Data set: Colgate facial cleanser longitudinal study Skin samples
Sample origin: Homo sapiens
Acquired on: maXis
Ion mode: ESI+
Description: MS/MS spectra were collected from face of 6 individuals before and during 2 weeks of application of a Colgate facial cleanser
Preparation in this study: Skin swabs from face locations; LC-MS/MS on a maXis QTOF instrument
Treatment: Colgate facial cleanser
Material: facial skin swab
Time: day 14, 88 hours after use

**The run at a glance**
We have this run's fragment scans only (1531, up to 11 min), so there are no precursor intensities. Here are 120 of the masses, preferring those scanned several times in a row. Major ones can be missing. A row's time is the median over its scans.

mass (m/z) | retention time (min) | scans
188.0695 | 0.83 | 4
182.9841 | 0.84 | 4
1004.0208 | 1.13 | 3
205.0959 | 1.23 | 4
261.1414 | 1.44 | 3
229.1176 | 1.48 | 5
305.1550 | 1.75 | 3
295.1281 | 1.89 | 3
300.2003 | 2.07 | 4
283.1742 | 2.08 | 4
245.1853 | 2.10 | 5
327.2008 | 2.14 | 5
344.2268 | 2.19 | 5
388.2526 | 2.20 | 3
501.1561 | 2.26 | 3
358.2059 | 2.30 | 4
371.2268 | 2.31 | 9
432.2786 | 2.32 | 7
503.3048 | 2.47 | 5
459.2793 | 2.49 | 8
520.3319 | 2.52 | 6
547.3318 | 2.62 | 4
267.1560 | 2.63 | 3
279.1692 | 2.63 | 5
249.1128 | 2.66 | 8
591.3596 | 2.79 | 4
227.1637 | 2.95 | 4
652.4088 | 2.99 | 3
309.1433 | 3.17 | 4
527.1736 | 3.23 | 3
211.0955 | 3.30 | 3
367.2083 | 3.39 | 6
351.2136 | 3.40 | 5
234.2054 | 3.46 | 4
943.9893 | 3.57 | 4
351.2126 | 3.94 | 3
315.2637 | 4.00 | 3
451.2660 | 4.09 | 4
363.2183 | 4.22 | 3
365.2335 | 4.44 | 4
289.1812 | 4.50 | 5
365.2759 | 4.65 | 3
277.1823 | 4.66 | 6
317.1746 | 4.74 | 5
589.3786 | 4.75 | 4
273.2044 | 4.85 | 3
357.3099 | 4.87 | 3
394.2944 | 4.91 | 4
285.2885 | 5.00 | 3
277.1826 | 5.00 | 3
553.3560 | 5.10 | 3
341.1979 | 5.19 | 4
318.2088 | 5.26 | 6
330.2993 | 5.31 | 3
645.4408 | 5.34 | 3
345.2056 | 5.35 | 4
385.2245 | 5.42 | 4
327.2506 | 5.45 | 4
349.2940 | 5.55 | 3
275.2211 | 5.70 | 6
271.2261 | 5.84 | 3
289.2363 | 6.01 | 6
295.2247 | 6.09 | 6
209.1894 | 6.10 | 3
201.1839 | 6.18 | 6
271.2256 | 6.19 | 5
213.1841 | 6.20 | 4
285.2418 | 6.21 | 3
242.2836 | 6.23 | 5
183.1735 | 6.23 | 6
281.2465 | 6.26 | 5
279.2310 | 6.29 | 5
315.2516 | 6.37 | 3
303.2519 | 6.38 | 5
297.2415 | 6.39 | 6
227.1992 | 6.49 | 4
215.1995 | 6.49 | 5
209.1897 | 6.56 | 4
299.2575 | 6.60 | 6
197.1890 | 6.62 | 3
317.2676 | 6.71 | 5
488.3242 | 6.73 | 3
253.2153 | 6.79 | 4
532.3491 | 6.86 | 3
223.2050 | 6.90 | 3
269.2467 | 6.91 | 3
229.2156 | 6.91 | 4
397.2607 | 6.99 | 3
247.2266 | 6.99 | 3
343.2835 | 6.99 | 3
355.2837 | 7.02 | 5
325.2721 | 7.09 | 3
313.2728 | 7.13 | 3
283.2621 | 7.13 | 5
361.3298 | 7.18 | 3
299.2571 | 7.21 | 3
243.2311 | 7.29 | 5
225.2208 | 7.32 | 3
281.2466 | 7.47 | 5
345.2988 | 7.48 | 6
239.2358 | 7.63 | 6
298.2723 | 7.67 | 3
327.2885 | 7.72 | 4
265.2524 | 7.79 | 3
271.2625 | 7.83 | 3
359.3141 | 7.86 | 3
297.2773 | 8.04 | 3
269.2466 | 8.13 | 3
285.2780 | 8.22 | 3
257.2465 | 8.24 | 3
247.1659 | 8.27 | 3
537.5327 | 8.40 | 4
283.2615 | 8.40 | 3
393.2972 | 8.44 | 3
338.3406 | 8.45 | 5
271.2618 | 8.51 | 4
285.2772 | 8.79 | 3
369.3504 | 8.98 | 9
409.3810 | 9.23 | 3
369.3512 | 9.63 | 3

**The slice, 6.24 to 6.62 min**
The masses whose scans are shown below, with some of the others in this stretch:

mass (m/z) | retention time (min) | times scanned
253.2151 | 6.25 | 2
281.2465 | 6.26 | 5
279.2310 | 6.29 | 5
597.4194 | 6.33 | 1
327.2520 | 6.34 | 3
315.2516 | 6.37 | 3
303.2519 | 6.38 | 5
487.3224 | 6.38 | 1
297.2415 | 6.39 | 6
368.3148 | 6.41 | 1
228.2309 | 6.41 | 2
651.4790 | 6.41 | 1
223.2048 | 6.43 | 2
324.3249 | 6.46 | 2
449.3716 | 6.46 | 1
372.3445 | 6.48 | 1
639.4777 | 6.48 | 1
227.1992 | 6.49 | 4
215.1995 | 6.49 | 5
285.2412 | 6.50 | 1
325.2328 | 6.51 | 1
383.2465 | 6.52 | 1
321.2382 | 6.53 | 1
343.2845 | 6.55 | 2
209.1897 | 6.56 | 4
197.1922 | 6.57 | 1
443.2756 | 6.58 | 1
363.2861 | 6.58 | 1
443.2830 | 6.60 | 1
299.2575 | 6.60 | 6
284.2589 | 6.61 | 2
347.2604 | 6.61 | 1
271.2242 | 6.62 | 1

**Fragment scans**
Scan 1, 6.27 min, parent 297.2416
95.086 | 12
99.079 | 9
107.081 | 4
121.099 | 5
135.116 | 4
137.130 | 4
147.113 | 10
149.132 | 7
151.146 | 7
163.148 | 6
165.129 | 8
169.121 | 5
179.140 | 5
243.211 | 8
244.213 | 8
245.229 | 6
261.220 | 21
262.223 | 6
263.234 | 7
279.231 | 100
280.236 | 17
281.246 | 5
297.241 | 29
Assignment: Ion C18H33O3+, likely [M+H]+ of C18H32O3; structure open.

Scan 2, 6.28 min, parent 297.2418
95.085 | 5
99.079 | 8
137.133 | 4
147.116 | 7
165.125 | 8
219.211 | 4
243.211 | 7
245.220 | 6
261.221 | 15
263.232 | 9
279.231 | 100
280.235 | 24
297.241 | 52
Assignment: Fragments: 279.231 C18H31O2+, 261.221 C18H29O+, 165.125 C11H17O+. Ion C18H33O3+, likely [M+H]+ of C18H32O3; structure open. Class: Fatty Acyls.

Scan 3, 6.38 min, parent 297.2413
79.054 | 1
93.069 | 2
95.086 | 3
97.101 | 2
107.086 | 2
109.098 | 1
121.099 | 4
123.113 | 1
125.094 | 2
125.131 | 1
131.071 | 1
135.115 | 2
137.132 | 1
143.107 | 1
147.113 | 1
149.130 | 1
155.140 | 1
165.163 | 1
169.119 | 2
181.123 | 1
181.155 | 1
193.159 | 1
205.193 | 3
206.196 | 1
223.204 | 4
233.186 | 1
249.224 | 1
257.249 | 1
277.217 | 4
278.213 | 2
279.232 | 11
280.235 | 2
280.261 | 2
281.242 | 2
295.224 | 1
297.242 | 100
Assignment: Peaks explained: 279.232 C18H31O2+, 223.204 C15H27O+, 205.193 C15H25+, 135.115 C10H15+, 125.094 C8H13O+, 93.069 C7H9+. Composition C18H33O3+; not identified further.

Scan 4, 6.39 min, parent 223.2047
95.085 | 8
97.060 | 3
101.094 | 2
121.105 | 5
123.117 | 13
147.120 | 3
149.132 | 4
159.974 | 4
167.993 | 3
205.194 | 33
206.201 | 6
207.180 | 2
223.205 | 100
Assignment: Composition C15H27O+; not identified further.

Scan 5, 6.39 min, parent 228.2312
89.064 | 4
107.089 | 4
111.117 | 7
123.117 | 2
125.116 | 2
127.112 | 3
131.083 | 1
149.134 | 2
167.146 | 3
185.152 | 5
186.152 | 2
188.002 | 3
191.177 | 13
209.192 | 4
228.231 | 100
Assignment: Best ion formula, uncertain: C14H30NO+. A better scan would help confirm this.

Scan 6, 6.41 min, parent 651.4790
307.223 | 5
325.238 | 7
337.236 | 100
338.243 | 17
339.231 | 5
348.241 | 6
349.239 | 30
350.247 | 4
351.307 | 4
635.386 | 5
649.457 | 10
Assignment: Best ion formula, uncertain: C36H68NaO8+. This ion alone may not settle the call.

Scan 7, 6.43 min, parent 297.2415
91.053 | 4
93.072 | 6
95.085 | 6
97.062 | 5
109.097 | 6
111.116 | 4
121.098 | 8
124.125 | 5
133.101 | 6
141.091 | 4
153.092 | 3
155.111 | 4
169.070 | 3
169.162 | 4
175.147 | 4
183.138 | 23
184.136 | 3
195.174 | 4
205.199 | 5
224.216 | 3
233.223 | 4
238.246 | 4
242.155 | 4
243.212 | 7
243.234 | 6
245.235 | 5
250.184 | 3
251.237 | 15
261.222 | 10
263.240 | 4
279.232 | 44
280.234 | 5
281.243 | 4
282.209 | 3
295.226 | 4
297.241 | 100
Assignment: Composition C18H33O3+; not identified further.

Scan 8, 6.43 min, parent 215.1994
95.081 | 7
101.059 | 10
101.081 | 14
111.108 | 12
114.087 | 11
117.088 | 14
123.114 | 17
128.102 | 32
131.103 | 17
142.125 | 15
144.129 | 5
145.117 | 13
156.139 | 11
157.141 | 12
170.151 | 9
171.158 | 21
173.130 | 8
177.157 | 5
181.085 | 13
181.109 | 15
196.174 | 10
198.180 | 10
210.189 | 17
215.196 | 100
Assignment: Not annotated.

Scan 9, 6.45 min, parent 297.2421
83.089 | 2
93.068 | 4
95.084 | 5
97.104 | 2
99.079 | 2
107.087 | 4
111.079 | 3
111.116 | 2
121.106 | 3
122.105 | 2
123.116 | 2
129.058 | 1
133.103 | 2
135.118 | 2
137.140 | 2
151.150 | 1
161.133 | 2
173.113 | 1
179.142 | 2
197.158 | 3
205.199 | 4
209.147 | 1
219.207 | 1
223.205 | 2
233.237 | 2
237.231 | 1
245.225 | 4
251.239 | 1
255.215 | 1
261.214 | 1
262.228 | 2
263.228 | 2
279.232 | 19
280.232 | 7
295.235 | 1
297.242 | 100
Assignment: Mass differences fit H2O to 279.232. Composition C18H33O3+; not identified further.

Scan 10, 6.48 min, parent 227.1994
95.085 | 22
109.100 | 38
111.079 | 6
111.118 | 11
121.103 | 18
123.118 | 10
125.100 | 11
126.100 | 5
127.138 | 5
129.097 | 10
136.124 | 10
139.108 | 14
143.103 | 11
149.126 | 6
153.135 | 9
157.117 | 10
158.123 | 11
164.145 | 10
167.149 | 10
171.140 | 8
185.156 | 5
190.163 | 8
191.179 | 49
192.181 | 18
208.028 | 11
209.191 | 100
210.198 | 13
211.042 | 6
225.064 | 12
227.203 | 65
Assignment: Low-mass fragments fit 95.085 C7H11+. Formula candidates: C14H27O2+, score 0.93. Top candidate: [M+H]+ of C14H26O2.

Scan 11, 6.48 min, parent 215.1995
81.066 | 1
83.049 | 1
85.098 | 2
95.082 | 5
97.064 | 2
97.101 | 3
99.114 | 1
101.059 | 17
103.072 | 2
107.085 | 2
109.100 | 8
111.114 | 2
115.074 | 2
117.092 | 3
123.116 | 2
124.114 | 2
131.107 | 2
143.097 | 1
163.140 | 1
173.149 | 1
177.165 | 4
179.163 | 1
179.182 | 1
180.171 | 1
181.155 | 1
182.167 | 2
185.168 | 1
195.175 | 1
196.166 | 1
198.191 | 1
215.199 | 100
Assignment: Peaks explained: 109.100 C8H13+, 101.059 C5H9O2+. Ion C13H27O2+, likely [M+H]+ of C13H26O2; structure open.
Possible structures for C13H26O2 [M+H]+ (probability): Methyl laurate, CCCCCCCCCCCC(=O)OC (0.25); Undecyl acetate, CCCCCCCCCCCOC(C)=O (0.06); something else (0.69)

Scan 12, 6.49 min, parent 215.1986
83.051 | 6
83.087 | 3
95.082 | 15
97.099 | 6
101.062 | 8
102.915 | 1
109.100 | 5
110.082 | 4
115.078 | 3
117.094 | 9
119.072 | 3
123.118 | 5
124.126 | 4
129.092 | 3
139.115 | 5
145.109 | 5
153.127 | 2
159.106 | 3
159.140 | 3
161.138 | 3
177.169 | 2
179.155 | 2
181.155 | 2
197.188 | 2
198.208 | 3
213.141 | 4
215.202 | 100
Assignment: Mass differences fit H2O to 197.188.

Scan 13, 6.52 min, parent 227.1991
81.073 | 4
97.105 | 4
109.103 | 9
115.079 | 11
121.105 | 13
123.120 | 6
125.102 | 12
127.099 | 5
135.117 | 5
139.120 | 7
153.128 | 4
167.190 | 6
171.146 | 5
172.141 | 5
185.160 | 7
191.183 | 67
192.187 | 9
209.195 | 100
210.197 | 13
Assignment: Composition C14H27O2+; not identified further. A better scan would help confirm this. Much of the strong signal is not assigned to this ion.

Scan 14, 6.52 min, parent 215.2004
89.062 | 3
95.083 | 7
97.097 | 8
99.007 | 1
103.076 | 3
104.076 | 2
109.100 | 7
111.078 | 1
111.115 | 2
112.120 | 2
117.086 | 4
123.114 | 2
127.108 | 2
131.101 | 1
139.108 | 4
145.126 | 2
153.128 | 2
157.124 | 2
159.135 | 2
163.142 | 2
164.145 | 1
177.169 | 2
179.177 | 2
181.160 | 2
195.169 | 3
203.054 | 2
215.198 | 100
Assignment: Ion C13H27O2+, likely [M+H]+ of C13H26O2; structure open.

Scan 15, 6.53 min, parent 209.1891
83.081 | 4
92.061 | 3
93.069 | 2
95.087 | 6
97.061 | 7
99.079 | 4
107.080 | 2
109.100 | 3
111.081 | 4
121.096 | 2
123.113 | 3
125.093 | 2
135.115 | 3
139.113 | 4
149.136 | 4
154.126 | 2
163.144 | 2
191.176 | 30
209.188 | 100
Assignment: Composition C14H25O+; not identified further. A better scan would help confirm this.

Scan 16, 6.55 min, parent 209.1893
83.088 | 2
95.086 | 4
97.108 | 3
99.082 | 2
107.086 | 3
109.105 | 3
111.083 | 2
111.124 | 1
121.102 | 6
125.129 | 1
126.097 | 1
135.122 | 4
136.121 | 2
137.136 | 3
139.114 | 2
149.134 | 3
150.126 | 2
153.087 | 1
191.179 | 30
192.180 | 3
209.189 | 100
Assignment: Mass differences fit H2O to 191.179. Composition C14H25O+; not identified further. A better scan would help confirm this.

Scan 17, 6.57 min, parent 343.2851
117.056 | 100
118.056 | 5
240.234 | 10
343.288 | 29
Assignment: Best ion formula, uncertain: C20H39O4+. A better scan would help confirm this.

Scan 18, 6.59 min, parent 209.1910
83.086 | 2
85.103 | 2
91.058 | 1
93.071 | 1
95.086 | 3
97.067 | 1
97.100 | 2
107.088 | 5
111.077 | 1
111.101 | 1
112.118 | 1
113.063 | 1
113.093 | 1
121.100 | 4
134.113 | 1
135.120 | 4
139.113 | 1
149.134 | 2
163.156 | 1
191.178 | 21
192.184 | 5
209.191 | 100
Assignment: Ion C14H25O+, likely [M+H-H2O]+ of C14H26O2; structure open. A better scan would help confirm this.

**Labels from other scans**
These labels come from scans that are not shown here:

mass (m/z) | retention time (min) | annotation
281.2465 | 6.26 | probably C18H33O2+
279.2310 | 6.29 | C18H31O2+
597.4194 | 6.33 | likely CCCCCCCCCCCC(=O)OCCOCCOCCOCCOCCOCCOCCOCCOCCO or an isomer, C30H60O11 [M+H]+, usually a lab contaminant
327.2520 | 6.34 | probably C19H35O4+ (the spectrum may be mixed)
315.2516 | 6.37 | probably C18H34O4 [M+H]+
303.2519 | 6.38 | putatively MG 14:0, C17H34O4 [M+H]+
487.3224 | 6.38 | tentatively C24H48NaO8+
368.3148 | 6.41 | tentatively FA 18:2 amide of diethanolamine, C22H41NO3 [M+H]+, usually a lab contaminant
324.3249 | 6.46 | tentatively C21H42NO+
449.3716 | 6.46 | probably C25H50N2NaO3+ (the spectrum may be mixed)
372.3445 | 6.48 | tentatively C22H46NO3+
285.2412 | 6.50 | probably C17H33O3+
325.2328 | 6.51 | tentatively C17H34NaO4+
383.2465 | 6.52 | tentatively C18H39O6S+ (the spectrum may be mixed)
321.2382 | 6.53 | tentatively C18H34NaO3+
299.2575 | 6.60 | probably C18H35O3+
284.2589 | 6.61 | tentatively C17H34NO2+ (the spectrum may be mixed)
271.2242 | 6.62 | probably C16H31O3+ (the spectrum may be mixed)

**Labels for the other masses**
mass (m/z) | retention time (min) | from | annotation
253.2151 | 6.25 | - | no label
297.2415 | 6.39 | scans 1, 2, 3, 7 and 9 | probably C18H32O3 [M+H]+
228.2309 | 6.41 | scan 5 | tentatively C14H30NO+
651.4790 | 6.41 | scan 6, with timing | probably [2M+Na]+ of the molecule that gives 315.2516 (C18H34O4)
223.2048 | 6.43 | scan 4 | C15H27O+
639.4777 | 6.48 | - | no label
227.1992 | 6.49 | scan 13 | probably C14H27O2+ (the spectrum may be mixed)
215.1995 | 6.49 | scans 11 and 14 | probably C13H26O2 [M+H]+
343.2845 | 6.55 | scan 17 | tentatively C20H39O4+
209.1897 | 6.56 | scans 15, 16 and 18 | probably C14H26O2 [M+H-H2O]+
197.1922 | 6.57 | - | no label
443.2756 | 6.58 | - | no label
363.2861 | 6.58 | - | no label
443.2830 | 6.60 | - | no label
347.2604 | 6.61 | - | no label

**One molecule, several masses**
- At 6.37 min, 2 masses probably come from one molecule, C18H34O4: 315.2516 [M+H]+ and 651.4790 [2M+Na]+.